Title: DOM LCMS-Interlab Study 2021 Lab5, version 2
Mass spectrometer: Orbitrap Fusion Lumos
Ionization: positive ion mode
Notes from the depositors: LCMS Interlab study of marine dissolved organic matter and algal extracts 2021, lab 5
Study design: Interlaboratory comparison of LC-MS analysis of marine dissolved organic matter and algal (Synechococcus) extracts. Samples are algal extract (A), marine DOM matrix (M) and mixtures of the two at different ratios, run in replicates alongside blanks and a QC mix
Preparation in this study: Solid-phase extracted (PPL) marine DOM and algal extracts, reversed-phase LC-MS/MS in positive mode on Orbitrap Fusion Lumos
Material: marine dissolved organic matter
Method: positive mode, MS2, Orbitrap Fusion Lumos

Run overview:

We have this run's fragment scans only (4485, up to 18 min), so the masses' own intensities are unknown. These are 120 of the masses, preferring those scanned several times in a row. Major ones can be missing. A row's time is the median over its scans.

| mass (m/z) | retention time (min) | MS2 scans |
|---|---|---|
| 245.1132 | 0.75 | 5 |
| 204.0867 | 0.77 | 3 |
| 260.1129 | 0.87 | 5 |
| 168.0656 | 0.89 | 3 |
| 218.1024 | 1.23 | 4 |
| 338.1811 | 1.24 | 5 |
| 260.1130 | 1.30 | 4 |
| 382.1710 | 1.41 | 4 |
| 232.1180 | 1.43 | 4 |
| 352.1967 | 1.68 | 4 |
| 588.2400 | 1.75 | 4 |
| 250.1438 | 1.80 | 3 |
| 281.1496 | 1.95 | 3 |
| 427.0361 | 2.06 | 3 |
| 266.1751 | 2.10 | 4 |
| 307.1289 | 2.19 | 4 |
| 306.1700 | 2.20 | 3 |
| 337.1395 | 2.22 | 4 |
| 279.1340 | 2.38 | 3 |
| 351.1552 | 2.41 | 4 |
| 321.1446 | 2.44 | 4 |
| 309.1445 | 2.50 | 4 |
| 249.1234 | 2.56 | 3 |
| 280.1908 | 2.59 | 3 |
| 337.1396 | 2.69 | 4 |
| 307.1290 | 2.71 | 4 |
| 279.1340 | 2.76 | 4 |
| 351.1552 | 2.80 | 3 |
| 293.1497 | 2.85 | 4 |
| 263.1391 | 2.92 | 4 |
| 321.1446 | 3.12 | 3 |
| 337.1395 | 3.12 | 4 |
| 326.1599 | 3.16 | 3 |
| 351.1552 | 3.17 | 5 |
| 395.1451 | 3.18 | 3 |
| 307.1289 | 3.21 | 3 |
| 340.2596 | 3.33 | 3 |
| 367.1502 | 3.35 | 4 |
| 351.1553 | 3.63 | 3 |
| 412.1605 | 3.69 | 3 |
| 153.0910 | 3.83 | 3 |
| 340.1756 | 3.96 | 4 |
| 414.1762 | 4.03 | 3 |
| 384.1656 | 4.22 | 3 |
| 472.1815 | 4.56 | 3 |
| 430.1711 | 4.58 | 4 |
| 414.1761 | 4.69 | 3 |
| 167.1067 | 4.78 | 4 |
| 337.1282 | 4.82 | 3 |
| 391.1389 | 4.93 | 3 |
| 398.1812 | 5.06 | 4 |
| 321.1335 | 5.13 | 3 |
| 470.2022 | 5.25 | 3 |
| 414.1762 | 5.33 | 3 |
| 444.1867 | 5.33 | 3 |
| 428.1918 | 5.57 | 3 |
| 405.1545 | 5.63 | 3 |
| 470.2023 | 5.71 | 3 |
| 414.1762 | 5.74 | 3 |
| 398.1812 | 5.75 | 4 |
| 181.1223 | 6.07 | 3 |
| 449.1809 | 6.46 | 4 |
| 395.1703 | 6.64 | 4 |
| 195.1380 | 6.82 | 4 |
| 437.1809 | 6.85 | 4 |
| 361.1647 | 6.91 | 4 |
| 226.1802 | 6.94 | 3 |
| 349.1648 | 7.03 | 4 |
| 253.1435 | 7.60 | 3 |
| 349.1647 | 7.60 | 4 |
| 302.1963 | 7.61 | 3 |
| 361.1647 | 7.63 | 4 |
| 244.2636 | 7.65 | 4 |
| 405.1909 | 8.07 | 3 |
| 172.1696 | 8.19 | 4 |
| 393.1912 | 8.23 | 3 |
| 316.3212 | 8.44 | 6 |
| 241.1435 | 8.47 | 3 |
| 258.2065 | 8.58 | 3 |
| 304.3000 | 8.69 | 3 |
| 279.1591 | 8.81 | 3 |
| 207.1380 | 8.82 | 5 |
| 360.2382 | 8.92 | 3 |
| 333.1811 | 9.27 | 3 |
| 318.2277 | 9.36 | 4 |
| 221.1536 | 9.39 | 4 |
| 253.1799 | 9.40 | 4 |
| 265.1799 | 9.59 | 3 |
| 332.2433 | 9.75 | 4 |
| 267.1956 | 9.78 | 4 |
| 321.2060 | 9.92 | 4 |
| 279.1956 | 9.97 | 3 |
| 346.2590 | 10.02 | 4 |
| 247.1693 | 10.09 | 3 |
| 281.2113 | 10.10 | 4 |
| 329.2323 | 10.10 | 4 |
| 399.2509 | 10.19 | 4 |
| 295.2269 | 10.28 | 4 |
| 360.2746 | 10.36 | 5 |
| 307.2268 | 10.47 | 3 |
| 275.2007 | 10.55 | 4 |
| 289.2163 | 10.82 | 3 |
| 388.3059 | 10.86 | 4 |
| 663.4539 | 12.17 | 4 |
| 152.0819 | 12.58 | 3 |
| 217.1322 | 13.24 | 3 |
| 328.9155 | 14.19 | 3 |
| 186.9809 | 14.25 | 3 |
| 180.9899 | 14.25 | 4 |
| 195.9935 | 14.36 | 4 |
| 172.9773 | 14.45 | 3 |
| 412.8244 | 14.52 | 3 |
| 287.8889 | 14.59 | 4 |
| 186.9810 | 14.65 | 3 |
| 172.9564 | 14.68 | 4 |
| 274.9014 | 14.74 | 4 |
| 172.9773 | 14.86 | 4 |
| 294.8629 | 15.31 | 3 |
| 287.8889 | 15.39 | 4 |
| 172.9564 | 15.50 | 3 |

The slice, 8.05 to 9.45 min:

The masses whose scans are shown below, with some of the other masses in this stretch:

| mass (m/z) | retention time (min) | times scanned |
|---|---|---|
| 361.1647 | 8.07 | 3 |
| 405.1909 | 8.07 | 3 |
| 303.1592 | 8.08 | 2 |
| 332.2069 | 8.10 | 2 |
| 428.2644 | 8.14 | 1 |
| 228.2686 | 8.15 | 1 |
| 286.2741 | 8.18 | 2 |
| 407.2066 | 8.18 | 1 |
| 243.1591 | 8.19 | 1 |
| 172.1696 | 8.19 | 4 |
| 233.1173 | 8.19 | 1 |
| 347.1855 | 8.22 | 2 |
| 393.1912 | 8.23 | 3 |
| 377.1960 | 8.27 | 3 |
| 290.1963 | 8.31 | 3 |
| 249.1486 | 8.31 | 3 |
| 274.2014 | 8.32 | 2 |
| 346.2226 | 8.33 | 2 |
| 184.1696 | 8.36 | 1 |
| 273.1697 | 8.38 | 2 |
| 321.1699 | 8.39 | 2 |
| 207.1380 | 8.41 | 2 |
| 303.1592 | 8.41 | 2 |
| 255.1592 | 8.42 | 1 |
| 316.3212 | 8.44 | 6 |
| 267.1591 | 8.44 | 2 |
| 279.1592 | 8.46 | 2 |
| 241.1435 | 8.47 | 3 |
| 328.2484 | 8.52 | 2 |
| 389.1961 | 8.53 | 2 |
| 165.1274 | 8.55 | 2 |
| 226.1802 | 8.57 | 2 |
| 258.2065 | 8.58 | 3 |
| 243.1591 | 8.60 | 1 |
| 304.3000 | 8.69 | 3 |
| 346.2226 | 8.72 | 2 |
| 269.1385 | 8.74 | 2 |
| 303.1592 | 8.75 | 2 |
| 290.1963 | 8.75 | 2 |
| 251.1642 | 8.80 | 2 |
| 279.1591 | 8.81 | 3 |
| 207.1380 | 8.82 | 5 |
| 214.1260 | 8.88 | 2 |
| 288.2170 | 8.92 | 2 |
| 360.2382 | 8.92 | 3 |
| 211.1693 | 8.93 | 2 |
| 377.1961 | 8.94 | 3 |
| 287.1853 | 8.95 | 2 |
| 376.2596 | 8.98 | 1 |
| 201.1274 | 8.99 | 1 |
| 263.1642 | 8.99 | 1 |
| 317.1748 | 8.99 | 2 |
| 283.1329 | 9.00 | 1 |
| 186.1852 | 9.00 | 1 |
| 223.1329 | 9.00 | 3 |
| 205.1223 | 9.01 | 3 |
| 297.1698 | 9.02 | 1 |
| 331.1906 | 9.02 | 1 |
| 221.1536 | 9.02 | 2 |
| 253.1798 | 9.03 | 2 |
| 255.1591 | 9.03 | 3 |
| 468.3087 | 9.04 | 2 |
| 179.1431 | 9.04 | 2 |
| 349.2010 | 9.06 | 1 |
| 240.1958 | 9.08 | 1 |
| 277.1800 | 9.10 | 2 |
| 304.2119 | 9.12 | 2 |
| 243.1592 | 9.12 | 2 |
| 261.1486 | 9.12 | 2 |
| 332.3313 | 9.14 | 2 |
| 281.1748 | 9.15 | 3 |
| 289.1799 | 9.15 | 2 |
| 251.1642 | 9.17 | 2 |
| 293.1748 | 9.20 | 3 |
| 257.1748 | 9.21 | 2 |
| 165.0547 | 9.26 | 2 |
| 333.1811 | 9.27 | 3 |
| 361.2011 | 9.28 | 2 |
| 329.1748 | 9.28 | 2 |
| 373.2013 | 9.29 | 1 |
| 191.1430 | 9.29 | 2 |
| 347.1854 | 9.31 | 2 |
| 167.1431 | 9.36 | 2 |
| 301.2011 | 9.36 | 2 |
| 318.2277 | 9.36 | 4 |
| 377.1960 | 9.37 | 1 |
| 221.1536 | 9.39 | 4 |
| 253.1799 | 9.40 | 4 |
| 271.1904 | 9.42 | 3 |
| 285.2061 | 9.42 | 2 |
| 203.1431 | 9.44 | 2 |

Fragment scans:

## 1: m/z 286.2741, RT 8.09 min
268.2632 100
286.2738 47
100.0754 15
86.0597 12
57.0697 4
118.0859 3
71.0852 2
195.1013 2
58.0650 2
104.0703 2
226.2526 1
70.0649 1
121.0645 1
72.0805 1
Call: Likely formula C17H35NO2 ([M+H]+, ion C17H36NO2+). Confidence 0.90.
Peak assignments: 286.2738 C17H36NO2+ (precursor); 268.2632 C17H34NO+; 100.0754 C5H10NO+; 86.0597 C4H8NO+

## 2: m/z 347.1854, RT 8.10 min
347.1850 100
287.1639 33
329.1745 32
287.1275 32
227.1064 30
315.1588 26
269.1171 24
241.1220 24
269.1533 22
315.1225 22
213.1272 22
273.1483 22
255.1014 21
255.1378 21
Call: Composition C20H27O5+; not identified further. Confidence 1.00.
Peak assignments: 347.1850 C20H27O5+ (precursor); 329.1745 C20H25O4+; 315.1588 C19H23O4+; 287.1639 C18H23O3+; 287.1275 C17H19O4+; 273.1483 C17H21O3+; 269.1533 C18H21O2+; 269.1171 C17H17O3+; 255.1378 C17H19O2+; 241.1220 C16H17O2+; 227.1064 C15H15O2+; 213.1272 C15H17O+

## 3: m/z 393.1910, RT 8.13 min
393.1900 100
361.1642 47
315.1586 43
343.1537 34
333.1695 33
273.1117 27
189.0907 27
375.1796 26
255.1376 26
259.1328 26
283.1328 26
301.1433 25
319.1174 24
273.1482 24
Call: Likely formula C21H28O7 ([M+H]+, ion C21H29O7+). Confidence 0.84.
Peak assignments: 393.1900 C21H29O7+ (precursor); 375.1796 C21H27O6+; 361.1642 C20H25O6+; 343.1537 C20H23O5+; 333.1695 C19H25O5+; 319.1174 C17H19O6+; 315.1586 C19H23O4+; 301.1433 C18H21O4+; 283.1328 C18H19O3+; 273.1482 C17H21O3+; 273.1117 C16H17O4+; 259.1328 C16H19O3+; 255.1376 C17H19O2+; 189.0907 C12H13O2+

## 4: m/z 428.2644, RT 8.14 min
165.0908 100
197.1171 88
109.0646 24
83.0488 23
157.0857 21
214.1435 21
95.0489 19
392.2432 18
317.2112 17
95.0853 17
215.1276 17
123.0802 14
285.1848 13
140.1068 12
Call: Likely formula C22H37NO7 ([M+H]+, ion C22H38NO7+). Confidence 0.88.
Peak assignments: 392.2432 C22H34NO5+; 317.2112 C20H29O3+; 285.1848 C19H25O2+; 215.1276 C11H19O4+; 214.1435 C11H20NO3+; 197.1171 C11H17O3+; 165.0908 C10H13O2+; 157.0857 C8H13O3+; 140.1068 C8H14NO+; 123.0802 C8H11O+; 109.0646 C7H9O+; 95.0853 C7H11+; 95.0489 C6H7O+; 83.0488 C5H7O+

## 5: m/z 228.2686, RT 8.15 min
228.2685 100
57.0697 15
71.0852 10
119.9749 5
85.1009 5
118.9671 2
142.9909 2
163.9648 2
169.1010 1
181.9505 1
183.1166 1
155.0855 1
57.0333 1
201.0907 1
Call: Composition C15H34N+; not identified further. Confidence 1.00.
Peak assignments: 228.2685 C15H34N+ (precursor); 85.1009 C6H13+; 71.0852 C5H11+; 57.0697 C4H9+

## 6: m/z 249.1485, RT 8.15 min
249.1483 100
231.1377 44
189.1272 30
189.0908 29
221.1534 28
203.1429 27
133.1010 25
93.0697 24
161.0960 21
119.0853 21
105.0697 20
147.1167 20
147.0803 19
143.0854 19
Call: Likely formula C15H20O3 ([M+H]+, ion C15H21O3+). Confidence 0.84. Class: Prenol lipids.
Peak assignments: 249.1483 C15H21O3+ (precursor); 231.1377 C15H19O2+; 221.1534 C14H21O2+; 203.1429 C14H19O+; 189.1272 C13H17O+; 189.0908 C12H13O2+; 161.0960 C11H13O+; 147.1167 C11H15+; 147.0803 C10H11O+; 143.0854 C11H11+; 133.1010 C10H13+; 119.0853 C9H11+; 105.0697 C8H9+; 93.0697 C7H9+

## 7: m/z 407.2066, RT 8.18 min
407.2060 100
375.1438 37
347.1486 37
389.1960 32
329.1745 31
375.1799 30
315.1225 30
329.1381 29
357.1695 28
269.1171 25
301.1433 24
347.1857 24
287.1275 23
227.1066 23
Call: Likely formula C22H30O7 ([M+H]+, ion C22H31O7+). Confidence 0.71.
Peak assignments: 407.2060 C22H31O7+ (precursor); 389.1960 C22H29O6+; 375.1799 C21H27O6+; 357.1695 C21H25O5+; 347.1857 C20H27O5+; 347.1486 C19H23O6+; 329.1745 C20H25O4+; 329.1381 C19H21O5+; 301.1433 C18H21O4+; 287.1275 C17H19O4+; 227.1066 C15H15O2+

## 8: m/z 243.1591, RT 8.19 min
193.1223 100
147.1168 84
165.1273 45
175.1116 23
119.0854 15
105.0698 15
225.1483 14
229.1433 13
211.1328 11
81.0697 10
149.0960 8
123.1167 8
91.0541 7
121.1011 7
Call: Composition C13H23O4+; not identified further. Confidence 1.00.
Peak assignments: 229.1433 C12H21O4+; 225.1483 C13H21O3+; 211.1328 C12H19O3+; 193.1223 C12H17O2+; 175.1116 C12H15O+; 165.1273 C11H17O+; 149.0960 C10H13O+; 147.1168 C11H15+; 123.1167 C9H15+; 121.1011 C9H13+; 119.0854 C9H11+; 105.0698 C8H9+; 91.0541 C7H7+; 81.0697 C6H9+

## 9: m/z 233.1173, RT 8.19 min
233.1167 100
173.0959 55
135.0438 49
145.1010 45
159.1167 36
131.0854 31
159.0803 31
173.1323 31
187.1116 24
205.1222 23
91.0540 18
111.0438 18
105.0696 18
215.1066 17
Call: Composition C14H17O3+; not identified further. Confidence 1.00.
Peak assignments: 233.1167 C14H17O3+ (precursor); 215.1066 C14H15O2+; 205.1222 C13H17O2+; 187.1116 C13H15O+; 173.0959 C12H13O+; 159.1167 C12H15+; 159.0803 C11H11O+; 145.1010 C11H13+; 135.0438 C8H7O2+; 131.0854 C10H11+; 111.0438 C6H7O2+; 105.0696 C8H9+; 91.0540 C7H7+

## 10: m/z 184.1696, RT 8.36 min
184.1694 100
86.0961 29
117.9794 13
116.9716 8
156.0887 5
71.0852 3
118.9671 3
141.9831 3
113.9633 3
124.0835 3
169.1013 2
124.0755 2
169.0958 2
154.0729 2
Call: Likely formula C11H21NO ([M+H]+, ion C11H22NO+). Confidence 0.89.
Peak assignments: 184.1694 C11H22NO+ (precursor); 86.0961 C5H12N+; 71.0852 C5H11+

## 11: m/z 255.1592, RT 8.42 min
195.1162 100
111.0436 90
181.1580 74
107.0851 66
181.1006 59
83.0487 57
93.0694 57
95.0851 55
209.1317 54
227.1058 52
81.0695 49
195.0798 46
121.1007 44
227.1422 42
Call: Composition C14H23O4+; not identified further. Confidence 0.99.
Peak assignments: 181.1580 C12H21O+; 121.1007 C9H13+; 111.0436 C6H7O2+; 107.0851 C8H11+; 95.0851 C7H11+; 93.0694 C7H9+; 83.0487 C5H7O+; 81.0695 C6H9+

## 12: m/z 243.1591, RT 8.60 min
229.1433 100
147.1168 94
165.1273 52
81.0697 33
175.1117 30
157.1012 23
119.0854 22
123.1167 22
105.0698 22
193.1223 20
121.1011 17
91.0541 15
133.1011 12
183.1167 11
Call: A weak lead: FA 12:2;O2 methyl ester, C13H22O4, [M+H]+. Confidence 0.54.
Peak assignments: 229.1433 C12H21O4+; 193.1223 C12H17O2+; 175.1117 C12H15O+; 165.1273 C11H17O+; 157.1012 C12H13+; 147.1168 C11H15+; 133.1011 C10H13+; 123.1167 C9H15+; 121.1011 C9H13+; 119.0854 C9H11+; 105.0698 C8H9+; 91.0541 C7H7+; 81.0697 C6H9+

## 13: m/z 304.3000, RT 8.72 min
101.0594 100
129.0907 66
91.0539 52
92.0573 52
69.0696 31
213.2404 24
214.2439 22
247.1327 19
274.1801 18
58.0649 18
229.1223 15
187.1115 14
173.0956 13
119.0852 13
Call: Composition C21H38N+; not identified further. This scan alone may not settle the call. Much of the strong signal is not assigned to this ion.

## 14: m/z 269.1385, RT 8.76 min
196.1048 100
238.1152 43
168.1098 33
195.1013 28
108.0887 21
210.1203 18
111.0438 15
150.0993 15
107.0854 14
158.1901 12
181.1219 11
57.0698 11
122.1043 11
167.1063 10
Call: Composition C14H21O5+; not identified further. This scan alone may not settle the call. Much of the strong signal is not assigned to this ion.

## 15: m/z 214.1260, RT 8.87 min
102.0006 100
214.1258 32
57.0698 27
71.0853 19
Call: C11H19NOS, seen as [M+H]+; assigned to Octhilinone, CCCCCCCCn1sccc1=O. Confidence 0.97.
Peak assignments: 214.1258 C11H20NOS+ (precursor); 102.0006 C3H4NOS+; 71.0853 C5H11+; 57.0698 C4H9+
Structure candidates for C11H19NOS [M+H]+, most likely first: Octhilinone, CCCCCCCCn1sccc1=O, p=0.97; none of these, p=0.03

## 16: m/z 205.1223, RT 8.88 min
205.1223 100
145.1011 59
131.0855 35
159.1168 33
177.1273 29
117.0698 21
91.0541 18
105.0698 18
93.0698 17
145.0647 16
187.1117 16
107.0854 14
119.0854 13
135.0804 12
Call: Composition C13H17O2+; not identified further. Confidence 1.00.
Peak assignments: 205.1223 C13H17O2+ (precursor); 187.1117 C13H15O+; 177.1273 C12H17O+; 159.1168 C12H15+; 145.1011 C11H13+; 145.0647 C10H9O+; 135.0804 C9H11O+; 131.0855 C10H11+; 119.0854 C9H11+; 117.0698 C9H9+; 107.0854 C8H11+; 105.0698 C8H9+; 93.0698 C7H9+; 91.0541 C7H7+

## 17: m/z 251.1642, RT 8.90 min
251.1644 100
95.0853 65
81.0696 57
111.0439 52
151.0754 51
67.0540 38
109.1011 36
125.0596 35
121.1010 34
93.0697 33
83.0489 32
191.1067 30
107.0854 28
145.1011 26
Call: Level 3: related to the [M+H-H2O]+ ion of 2-Methyl-6-methylidene-9-propan-2-yl-11-oxatricyclo[6.2.1.01,5]undecan-8-ol, C=C1CC2(O)OC3(CC2C(C)C)C(C)CCC13, with +O2 (+31.9898 Da). That gives C15H23O3+. The scaffold is a hypothesis.
Peak assignments: 251.1644 C15H23O3+ (precursor); 191.1067 C12H15O2+; 151.0754 C9H11O2+; 145.1011 C11H13+; 125.0596 C7H9O2+; 121.1010 C9H13+; 111.0439 C6H7O2+; 109.1011 C8H13+; 107.0854 C8H11+; 95.0853 C7H11+; 93.0697 C7H9+; 83.0489 C5H7O+; 81.0696 C6H9+; 67.0540 C5H7+

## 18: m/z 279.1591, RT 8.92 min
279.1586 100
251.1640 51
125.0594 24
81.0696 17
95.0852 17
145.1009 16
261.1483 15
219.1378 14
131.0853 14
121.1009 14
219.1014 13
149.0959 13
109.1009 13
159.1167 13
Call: Composition C16H23O4+; not identified further. Confidence 1.00.
Peak assignments: 279.1586 C16H23O4+ (precursor); 261.1483 C16H21O3+; 251.1640 C15H23O3+; 219.1378 C14H19O2+; 219.1014 C13H15O3+; 159.1167 C12H15+; 149.0959 C10H13O+; 145.1009 C11H13+; 131.0853 C10H11+; 125.0594 C7H9O2+; 121.1009 C9H13+; 109.1009 C8H13+; 95.0852 C7H11+; 81.0696 C6H9+

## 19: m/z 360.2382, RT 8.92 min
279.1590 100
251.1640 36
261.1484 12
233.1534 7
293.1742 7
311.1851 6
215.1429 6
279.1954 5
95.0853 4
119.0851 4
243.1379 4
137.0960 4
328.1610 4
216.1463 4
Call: Likely formula C18H30O6 ([M+NH4]+, ion C18H34NO6+). Confidence 0.99.
Peak assignments: 311.1851 C17H27O5+; 293.1742 C17H25O4+; 279.1954 C17H27O3+; 279.1590 C16H23O4+; 261.1484 C16H21O3+; 251.1640 C15H23O3+; 243.1379 C16H19O2+; 233.1534 C15H21O2+; 215.1429 C15H19O+; 119.0851 C9H11+; 95.0853 C7H11+

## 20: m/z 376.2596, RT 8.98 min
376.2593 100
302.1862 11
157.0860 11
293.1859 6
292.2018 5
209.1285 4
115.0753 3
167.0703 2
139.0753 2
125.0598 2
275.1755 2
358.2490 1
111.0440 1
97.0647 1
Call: [M+H]+ of C21H33N3O3; a weak lead is CC(C)(C)C(=O)Nc1cc(NC(=O)C(C)(C)C)cc(NC(=O)C(C)(C)C)c1 or something close to it. Confidence 0.51.
Peak assignments: 376.2593 C21H34N3O3+ (precursor); 358.2490 C21H32N3O2+; 302.1862 C17H24N3O2+; 293.1859 C16H25N2O3+; 292.2018 C16H26N3O2+; 275.1755 C16H23N2O2+; 209.1285 C11H17N2O2+; 167.0703 C9H11O3+; 157.0860 C8H13O3+; 139.0753 C8H11O2+; 125.0598 C7H9O2+; 115.0753 C6H11O2+; 111.0440 C6H7O2+; 97.0647 C6H9O+
Structure candidates for C21H33N3O3 [M+H]+, most likely first: CC(C)(C)C(=O)Nc1cc(NC(=O)C(C)(C)C)cc(NC(=O)C(C)(C)C)c1, p=0.16; none of these, p=0.84

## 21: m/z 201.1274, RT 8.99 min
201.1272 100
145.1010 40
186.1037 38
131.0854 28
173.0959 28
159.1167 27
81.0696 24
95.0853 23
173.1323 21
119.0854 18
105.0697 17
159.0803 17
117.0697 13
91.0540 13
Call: Composition C14H17O+; not identified further. Confidence 1.00.
Peak assignments: 201.1272 C14H17O+ (precursor); 186.1037 C13H14O+•; 173.1323 C13H17+; 173.0959 C12H13O+; 159.1167 C12H15+; 159.0803 C11H11O+; 145.1010 C11H13+; 131.0854 C10H11+; 119.0854 C9H11+; 117.0697 C9H9+; 105.0697 C8H9+; 95.0853 C7H11+; 91.0540 C7H7+; 81.0696 C6H9+

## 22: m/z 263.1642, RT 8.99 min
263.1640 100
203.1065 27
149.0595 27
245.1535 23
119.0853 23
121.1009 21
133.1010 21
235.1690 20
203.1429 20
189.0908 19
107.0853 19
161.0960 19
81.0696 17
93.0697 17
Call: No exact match. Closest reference: artemisinin, CC1CCC2C(C)C(=O)OC3OC4(C)CCC1C32OO4 ([M+H-H2O]+ 265.1434), shifted by -1.9793 (+CH2 -O). That gives C16H23O3+. The link is tentative.
Peak assignments: 263.1640 C16H23O3+ (precursor); 245.1535 C16H21O2+; 235.1690 C15H23O2+; 203.1429 C14H19O+; 189.0908 C12H13O2+; 161.0960 C11H13O+; 133.1010 C10H13+; 121.1009 C9H13+; 119.0853 C9H11+; 107.0853 C8H11+; 93.0697 C7H9+; 81.0696 C6H9+

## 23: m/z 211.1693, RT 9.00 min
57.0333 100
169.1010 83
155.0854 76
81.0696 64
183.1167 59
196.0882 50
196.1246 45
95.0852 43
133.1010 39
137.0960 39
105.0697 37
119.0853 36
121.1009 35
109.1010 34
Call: Likely formula C13H22O2 ([M+H]+, ion C13H23O2+). Confidence 0.95.
Peak assignments: 137.0960 C9H13O+; 133.1010 C10H13+; 121.1009 C9H13+; 109.1010 C8H13+; 105.0697 C8H9+; 95.0852 C7H11+; 81.0696 C6H9+; 57.0333 C3H5O+

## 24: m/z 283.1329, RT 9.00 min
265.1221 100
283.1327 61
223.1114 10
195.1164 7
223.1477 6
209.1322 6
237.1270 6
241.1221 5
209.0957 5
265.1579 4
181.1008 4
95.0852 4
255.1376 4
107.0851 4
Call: Composition C18H19O3+; not identified further. May be an in-source fragment. Confidence 1.00.
Peak assignments: 283.1327 C18H19O3+ (precursor); 265.1221 C18H17O2+; 241.1221 C16H17O2+; 237.1270 C17H17O+; 223.1114 C16H15O+; 209.1322 C16H17+; 209.0957 C15H13O+; 195.1164 C15H15+; 181.1008 C14H13+; 95.0852 C7H11+

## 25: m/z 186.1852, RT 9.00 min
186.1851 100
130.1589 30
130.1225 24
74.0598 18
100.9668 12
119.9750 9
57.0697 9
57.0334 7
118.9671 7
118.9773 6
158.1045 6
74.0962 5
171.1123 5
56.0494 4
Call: Likely formula C11H23NO ([M+H]+, ion C11H24NO+). Confidence 0.98.
Peak assignments: 186.1851 C11H24NO+ (precursor); 130.1589 C8H20N+; 130.1225 C7H16NO+; 74.0962 C4H12N+; 74.0598 C3H8NO+; 57.0697 C4H9+; 57.0334 C3H5O+; 56.0494 C3H6N+
Structure candidates for C11H23NO [M+H]+, most likely first: N,N-dibutylpropanamide, CCCCN(CCCC)C(=O)CC, p=0.25; none of these, p=0.75

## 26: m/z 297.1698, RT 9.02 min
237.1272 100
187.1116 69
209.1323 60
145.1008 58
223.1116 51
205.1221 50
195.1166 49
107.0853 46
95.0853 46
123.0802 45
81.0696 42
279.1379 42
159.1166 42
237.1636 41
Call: Composition C16H25O5+; not identified further. This ion alone may not settle the call. Confidence 0.95.
Peak assignments: 205.1221 C13H17O2+; 195.1166 C15H15+; 187.1116 C13H15O+; 159.1166 C12H15+; 145.1008 C11H13+; 123.0802 C8H11O+; 107.0853 C8H11+; 95.0853 C7H11+; 81.0696 C6H9+

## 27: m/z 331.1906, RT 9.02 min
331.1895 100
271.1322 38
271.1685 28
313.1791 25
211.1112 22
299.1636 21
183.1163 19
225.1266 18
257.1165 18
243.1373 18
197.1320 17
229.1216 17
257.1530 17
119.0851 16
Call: Composition C20H27O4+; not identified further. Confidence 0.99.
Peak assignments: 331.1895 C20H27O4+ (precursor); 313.1791 C20H25O3+; 299.1636 C19H23O3+; 271.1685 C18H23O2+; 271.1322 C17H19O3+; 257.1530 C17H21O2+; 257.1165 C16H17O3+; 243.1373 C16H19O2+; 229.1216 C15H17O2+; 225.1266 C16H17O+; 211.1112 C15H15O+; 197.1320 C15H17+; 183.1163 C14H15+; 119.0851 C9H11+

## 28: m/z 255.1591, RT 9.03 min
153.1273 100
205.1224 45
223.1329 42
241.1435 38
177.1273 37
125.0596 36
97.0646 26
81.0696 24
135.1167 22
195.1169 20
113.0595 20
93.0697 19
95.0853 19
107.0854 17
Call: Composition C14H23O4+; not identified further. Confidence 1.00.
Peak assignments: 241.1435 C13H21O4+; 223.1329 C13H19O3+; 205.1224 C13H17O2+; 177.1273 C12H17O+; 153.1273 C10H17O+; 135.1167 C10H15+; 125.0596 C7H9O2+; 113.0595 C6H9O2+; 107.0854 C8H11+; 97.0646 C6H9O+; 95.0853 C7H11+; 93.0697 C7H9+; 81.0696 C6H9+

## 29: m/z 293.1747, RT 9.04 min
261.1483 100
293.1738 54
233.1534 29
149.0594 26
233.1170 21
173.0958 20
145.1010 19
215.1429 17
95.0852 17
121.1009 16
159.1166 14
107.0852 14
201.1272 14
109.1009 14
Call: Composition C17H25O4+; not identified further. Confidence 0.99.
Peak assignments: 293.1738 C17H25O4+ (precursor); 261.1483 C16H21O3+; 233.1534 C15H21O2+; 233.1170 C14H17O3+; 215.1429 C15H19O+; 201.1272 C14H17O+; 173.0958 C12H13O+; 159.1166 C12H15+; 149.0594 C9H9O2+; 145.1010 C11H13+; 121.1009 C9H13+; 109.1009 C8H13+; 107.0852 C8H11+; 95.0852 C7H11+

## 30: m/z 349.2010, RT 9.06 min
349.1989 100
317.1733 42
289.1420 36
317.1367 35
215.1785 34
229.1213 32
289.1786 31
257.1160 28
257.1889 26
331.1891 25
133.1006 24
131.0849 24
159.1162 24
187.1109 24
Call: Likely formula C20H28O5 ([M+H]+, ion C20H29O5+). Confidence 0.71.
Peak assignments: 349.1989 C20H29O5+ (precursor); 331.1891 C20H27O4+; 317.1733 C19H25O4+; 289.1786 C18H25O3+; 257.1889 C18H25O+; 229.1213 C15H17O2+; 215.1785 C16H23+; 187.1109 C13H15O+; 159.1162 C12H15+; 133.1006 C10H13+; 131.0849 C10H11+

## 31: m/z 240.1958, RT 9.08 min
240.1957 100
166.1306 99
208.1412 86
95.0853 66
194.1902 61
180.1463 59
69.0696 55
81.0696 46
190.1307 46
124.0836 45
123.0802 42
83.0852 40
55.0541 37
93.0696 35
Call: Composition C14H26NO2+; not identified further. Confidence 0.99.
Peak assignments: 240.1957 C14H26NO2+ (precursor); 194.1902 C13H24N+; 123.0802 C8H11O+; 95.0853 C7H11+; 93.0696 C7H9+; 83.0852 C6H11+; 81.0696 C6H9+; 69.0696 C5H9+; 55.0541 C4H7+

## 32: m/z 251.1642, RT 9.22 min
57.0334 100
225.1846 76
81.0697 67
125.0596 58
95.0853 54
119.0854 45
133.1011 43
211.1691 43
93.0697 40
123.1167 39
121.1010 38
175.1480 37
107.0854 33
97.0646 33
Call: Likely formula C15H22O3 ([M+H]+, ion C15H23O3+). Confidence 0.86.
Peak assignments: 175.1480 C13H19+; 133.1011 C10H13+; 125.0596 C7H9O2+; 123.1167 C9H15+; 121.1010 C9H13+; 119.0854 C9H11+; 107.0854 C8H11+; 97.0646 C6H9O+; 95.0853 C7H11+; 93.0697 C7H9+; 81.0697 C6H9+; 57.0334 C3H5O+

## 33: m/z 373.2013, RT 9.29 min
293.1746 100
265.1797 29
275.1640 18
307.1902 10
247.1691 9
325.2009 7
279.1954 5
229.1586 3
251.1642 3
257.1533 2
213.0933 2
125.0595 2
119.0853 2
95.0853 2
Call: Tentative composition C22H29O5+. Confidence 0.89.
Peak assignments: 307.1902 C18H27O4+; 293.1746 C17H25O4+; 275.1640 C17H23O3+; 265.1797 C16H25O3+; 247.1691 C16H23O2+

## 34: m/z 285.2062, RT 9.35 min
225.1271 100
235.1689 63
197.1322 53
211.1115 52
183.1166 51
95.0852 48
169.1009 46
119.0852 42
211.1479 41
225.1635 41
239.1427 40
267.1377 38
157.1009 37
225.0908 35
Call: Likely formula C16H28O4 ([M+H]+, ion C16H29O4+). Confidence 0.88.
Peak assignments: 235.1689 C15H23O2+; 197.1322 C15H17+; 183.1166 C14H15+; 169.1009 C13H13+; 119.0852 C9H11+; 95.0852 C7H11+

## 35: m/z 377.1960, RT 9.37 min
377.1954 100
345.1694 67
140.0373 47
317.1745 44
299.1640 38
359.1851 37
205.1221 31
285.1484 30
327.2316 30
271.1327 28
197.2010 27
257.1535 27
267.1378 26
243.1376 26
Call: Likely formula C21H28O6 ([M+H]+, ion C21H29O6+). Confidence 0.70.
Peak assignments: 377.1954 C21H29O6+ (precursor); 359.1851 C21H27O5+; 345.1694 C20H25O5+; 317.1745 C19H25O4+; 299.1640 C19H23O3+; 285.1484 C18H21O3+; 271.1327 C17H19O3+; 267.1378 C18H19O2+; 257.1535 C17H21O2+; 243.1376 C16H19O2+; 205.1221 C13H17O2+

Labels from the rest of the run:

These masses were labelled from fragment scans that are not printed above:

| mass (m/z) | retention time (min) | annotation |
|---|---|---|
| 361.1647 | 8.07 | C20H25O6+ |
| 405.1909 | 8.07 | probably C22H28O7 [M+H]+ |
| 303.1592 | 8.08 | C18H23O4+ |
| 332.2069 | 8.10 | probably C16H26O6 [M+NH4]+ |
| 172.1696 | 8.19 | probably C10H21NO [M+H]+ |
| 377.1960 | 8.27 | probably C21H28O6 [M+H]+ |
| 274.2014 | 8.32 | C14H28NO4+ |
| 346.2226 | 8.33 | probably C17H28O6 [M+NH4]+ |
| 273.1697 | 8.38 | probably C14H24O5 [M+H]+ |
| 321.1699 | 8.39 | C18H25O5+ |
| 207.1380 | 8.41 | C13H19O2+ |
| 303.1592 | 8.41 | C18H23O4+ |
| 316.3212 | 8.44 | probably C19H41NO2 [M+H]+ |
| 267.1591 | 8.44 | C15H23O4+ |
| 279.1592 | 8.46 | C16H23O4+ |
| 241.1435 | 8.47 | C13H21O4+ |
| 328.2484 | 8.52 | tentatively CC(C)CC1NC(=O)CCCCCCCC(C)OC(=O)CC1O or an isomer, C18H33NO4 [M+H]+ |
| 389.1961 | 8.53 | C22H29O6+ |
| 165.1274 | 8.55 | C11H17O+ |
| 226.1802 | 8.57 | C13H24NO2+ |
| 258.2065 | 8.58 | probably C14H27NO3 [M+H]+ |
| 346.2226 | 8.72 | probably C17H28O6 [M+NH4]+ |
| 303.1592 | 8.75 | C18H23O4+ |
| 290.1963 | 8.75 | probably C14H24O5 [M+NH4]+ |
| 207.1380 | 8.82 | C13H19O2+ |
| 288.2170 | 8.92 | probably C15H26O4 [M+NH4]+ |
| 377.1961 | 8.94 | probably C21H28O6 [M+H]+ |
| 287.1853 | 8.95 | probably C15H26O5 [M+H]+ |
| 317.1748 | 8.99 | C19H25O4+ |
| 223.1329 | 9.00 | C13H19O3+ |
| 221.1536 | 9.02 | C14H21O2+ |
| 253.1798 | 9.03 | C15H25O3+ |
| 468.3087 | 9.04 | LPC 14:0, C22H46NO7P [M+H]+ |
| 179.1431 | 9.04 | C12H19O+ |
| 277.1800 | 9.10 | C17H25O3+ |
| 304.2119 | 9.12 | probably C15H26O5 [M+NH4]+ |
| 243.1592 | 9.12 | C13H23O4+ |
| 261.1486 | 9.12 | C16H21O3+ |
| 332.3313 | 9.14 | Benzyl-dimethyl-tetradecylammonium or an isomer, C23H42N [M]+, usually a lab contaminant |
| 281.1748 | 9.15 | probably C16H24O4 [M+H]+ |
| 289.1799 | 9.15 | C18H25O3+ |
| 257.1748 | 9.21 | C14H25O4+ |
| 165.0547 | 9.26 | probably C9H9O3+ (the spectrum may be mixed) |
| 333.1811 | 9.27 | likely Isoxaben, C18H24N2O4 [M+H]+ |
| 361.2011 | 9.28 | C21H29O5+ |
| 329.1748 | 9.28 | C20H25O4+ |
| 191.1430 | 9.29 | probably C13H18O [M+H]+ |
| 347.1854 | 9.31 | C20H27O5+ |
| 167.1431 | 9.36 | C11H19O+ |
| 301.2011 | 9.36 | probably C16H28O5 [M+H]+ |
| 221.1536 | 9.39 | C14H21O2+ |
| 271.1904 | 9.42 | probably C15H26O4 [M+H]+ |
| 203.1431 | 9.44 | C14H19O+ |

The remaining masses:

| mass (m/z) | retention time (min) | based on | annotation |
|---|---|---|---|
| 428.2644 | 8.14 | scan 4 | probably C22H37NO7 [M+H]+ |
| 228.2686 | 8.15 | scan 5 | C15H34N+ |
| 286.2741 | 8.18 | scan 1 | probably C17H35NO2 [M+H]+ |
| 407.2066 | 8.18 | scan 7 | probably C22H30O7 [M+H]+ |
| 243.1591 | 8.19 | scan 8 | C13H23O4+ |
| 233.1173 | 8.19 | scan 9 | C14H17O3+ |
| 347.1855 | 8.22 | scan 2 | C20H27O5+ |
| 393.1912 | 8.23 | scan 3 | probably C21H28O7 [M+H]+ |
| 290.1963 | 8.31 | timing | probably [M+NH4]+ of the molecule that gives 273.1697 (C14H24O5) |
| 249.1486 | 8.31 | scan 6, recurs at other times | probably C15H20O3 [M+H]+ (perhaps background, or a peak's tail) |
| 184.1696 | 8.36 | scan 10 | probably C11H21NO [M+H]+ |
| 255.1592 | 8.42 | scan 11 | C14H23O4+ |
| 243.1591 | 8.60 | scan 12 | tentatively FA 12:2;O2 methyl ester, C13H22O4 [M+H]+ |
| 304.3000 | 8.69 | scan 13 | probably C21H38N+ (the spectrum may be mixed) |
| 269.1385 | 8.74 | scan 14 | probably C14H21O5+ (the spectrum may be mixed) |
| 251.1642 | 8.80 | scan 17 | C15H23O3+ |
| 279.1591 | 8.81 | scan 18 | C16H23O4+ |
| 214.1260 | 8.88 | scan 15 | Octhilinone, C11H19NOS [M+H]+, usually a lab contaminant |
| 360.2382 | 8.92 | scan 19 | probably C18H30O6 [M+NH4]+ |
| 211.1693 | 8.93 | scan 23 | probably C13H22O2 [M+H]+ |
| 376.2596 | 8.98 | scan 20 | tentatively CC(C)(C)C(=O)Nc1cc(NC(=O)C(C)(C)C)cc(NC(=O)C(C)(C)C)c1 or an isomer, C21H33N3O3 [M+H]+, usually a lab contaminant |
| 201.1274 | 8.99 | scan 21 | C14H17O+ |
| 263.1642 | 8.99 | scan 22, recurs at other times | C16H23O3+ (perhaps background, or a peak's tail) |
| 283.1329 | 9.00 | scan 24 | C18H19O3+ |
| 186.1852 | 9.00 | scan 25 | probably C11H23NO [M+H]+ |
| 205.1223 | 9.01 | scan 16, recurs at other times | C13H17O2+ (perhaps background, or a peak's tail) |
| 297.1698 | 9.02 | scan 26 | probably C16H25O5+ |
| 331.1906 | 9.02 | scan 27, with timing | probably [M+H-H2O]+ of the molecule that gives 349.2010 (C20H28O5) |
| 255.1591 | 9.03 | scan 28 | C14H23O4+ |
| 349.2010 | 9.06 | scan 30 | probably C20H28O5 [M+H]+ |
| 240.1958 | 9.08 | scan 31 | C14H26NO2+ |
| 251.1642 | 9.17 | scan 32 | probably C15H22O3 [M+H]+ |
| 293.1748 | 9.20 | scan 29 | C17H25O4+ |
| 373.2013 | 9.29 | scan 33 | tentatively C22H29O5+ |
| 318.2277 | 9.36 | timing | probably [M+NH4]+ of the molecule that gives 301.2011 (C16H28O5) |
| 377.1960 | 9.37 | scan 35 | probably C21H28O6 [M+H]+ |
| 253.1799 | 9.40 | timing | probably [M+H-H2O]+ of the molecule that gives 271.1904 (C15H26O4) |
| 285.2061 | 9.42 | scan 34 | probably C16H28O4 [M+H]+ |

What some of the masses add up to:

- At 8.38 min, 2 masses probably come from one molecule, C14H24O5: 273.1697 [M+H]+ and 290.1963 [M+NH4]+.
- At 9.06 min, 2 masses probably come from one molecule, C20H28O5: 349.2010 [M+H]+ and 331.1906 [M+H-H2O]+.
- At 9.36 min, 2 masses probably come from one molecule, C16H28O5: 301.2011 [M+H]+ and 318.2277 [M+NH4]+.
- At 9.42 min, 2 masses probably come from one molecule, C15H26O4: 271.1904 [M+H]+ and 253.1799 [M+H-H2O]+.